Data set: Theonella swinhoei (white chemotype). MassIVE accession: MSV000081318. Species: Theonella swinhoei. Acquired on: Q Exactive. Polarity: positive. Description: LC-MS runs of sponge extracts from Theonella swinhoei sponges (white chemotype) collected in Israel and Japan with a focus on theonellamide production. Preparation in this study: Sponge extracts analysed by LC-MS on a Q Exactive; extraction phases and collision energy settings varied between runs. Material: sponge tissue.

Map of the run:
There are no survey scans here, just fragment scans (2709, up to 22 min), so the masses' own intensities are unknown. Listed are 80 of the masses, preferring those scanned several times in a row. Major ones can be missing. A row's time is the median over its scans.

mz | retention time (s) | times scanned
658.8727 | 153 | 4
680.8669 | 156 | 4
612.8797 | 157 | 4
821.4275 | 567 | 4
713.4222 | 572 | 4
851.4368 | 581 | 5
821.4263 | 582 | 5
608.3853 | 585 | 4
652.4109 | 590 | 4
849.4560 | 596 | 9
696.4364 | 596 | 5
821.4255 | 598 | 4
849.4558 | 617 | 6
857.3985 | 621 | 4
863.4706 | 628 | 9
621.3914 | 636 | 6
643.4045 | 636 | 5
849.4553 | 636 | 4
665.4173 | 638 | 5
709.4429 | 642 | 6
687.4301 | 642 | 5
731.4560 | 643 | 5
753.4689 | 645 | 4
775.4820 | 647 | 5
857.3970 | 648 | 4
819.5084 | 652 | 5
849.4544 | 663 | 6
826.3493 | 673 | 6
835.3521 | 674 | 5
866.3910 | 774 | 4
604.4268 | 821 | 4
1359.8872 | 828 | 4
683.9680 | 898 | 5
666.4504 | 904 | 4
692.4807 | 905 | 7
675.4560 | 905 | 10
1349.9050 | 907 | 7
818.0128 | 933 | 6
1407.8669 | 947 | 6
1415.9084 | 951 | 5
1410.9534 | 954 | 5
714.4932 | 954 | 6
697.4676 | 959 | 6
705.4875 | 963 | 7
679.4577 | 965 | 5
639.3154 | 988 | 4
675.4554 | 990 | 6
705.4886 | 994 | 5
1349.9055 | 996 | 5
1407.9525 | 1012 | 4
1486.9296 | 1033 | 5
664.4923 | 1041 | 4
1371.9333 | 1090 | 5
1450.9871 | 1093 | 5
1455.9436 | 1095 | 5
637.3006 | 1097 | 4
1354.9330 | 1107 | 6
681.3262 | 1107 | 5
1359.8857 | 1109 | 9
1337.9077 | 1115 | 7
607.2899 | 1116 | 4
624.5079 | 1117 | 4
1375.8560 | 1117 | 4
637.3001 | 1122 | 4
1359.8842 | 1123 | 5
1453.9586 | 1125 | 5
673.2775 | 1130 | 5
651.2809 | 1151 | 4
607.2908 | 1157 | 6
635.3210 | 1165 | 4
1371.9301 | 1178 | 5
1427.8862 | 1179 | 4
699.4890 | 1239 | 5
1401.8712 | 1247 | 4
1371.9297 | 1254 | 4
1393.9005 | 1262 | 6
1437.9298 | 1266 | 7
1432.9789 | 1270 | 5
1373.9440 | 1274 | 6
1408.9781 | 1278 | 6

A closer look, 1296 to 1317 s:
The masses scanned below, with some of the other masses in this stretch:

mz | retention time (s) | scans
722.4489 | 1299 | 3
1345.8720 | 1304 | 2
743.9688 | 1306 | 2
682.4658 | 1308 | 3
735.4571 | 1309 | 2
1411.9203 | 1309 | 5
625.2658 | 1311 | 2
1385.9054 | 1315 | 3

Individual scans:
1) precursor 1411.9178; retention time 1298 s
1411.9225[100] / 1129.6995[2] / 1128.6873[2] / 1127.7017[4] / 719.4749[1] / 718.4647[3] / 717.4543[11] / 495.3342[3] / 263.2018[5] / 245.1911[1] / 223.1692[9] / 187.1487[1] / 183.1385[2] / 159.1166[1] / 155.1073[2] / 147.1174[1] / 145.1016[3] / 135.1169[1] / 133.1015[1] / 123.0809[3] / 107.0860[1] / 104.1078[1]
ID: Best ion formula, uncertain: C78H132NaO20+. Another ion of the same compound would help confirm this.
Fragment ions:
107.0860 C8H11+
123.0809 C8H11O+
133.1015 C10H13+
135.1169 C10H15+
145.1016 C11H13+
147.1174 C11H15+
155.1073 C9H15O2+
159.1166 C12H15+
183.1385 C11H19O2+
187.1487 C14H19+
223.1692 C14H23O2+
245.1911 C17H25O+
263.2018 C17H27O2+
495.3342 C28H47O7+
1411.9225 C78H132NaO20+ (precursor)

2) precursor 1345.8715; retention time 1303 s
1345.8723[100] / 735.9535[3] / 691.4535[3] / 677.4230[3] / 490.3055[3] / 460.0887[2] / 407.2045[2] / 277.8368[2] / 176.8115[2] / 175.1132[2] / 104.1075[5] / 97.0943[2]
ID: Composition C73H126NaO20+; not identified further. A better scan would help confirm this.

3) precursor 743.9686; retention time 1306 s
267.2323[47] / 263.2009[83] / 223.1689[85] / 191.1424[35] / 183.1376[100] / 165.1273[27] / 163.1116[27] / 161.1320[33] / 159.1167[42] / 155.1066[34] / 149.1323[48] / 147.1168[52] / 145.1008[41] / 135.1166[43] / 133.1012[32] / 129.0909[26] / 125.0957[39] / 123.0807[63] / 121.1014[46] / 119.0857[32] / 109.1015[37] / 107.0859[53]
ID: By mass alone: 159.1167 C12H15+, 147.1168 C11H15+, 133.1012 C10H13+, 121.1014 C9H13+, 119.0857 C9H11+, 109.1015 C8H13+, 107.0859 C8H11+.

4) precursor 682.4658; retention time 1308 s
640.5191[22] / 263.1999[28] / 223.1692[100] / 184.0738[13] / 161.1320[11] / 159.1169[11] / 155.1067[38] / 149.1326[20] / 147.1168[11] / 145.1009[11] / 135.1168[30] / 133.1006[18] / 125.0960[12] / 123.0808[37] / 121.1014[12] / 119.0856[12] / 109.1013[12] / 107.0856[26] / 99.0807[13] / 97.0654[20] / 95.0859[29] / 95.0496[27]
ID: By mass alone: 159.1169 C12H15+, 149.1326 C11H17+, 147.1168 C11H15+, 135.1168 C10H15+, 123.0808 C8H11O+, 121.1014 C9H13+, 119.0856 C9H11+, 109.1013 C8H13+, 107.0856 C8H11+, 99.0807 C6H11O+, 97.0654 C6H9O+, 95.0859 C7H11+, 95.0496 C6H7O+. Tentative formulas, best first: C41H64NO7+ 0.08.

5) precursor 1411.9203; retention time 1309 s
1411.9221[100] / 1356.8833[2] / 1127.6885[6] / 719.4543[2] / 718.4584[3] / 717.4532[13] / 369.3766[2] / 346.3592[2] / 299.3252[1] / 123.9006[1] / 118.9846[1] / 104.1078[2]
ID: Best ion formula, uncertain: C78H132NaO20+. A better scan would help confirm this.

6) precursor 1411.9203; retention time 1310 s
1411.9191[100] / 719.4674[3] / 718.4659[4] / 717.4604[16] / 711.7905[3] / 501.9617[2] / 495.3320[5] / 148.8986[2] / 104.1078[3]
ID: Best ion formula, uncertain: C78H132NaO20+. A better scan would help confirm this.

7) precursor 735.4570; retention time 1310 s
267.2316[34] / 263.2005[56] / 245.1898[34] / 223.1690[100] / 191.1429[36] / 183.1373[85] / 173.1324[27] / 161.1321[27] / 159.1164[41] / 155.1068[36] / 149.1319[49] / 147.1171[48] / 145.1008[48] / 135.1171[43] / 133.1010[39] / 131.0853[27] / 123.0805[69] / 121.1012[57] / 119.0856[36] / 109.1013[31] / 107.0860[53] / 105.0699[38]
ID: By mass alone: 173.1324 C13H17+, 147.1171 C11H15+, 135.1171 C10H15+, 133.1010 C10H13+, 131.0853 C10H11+, 121.1012 C9H13+, 119.0856 C9H11+, 109.1013 C8H13+, 107.0860 C8H11+, 105.0699 C8H9+.

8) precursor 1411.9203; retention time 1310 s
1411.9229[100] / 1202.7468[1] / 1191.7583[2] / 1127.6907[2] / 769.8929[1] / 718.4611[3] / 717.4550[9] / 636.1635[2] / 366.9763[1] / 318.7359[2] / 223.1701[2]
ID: Best ion formula, uncertain: C78H132NaO20+. A better scan would help confirm this.

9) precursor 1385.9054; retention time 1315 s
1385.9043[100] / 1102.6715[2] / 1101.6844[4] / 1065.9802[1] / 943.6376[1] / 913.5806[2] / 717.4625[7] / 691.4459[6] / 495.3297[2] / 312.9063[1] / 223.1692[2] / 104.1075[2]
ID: Best ion formula, uncertain: C76H130NaO20+. Another ion of the same compound would help confirm this.

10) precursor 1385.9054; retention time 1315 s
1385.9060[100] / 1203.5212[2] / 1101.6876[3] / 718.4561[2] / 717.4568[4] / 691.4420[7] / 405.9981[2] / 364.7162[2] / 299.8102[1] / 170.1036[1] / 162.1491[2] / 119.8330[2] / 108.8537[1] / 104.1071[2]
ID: Best ion formula, uncertain: C76H130NaO20+. Another ion of the same compound would help confirm this.

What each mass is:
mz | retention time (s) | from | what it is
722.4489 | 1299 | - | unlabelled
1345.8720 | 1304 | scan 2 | probably C73H126NaO20+
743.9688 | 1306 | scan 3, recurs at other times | unlabelled (perhaps background, or a peak's tail)
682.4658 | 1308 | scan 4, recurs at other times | unlabelled (perhaps background, or a peak's tail)
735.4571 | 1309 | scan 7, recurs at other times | unlabelled (perhaps background, or a peak's tail)
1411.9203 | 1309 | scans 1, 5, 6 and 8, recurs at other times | tentatively C78H132NaO20+ (perhaps background, or a peak's tail)
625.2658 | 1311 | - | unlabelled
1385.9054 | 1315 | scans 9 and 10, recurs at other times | tentatively C76H130NaO20+ (perhaps background, or a peak's tail)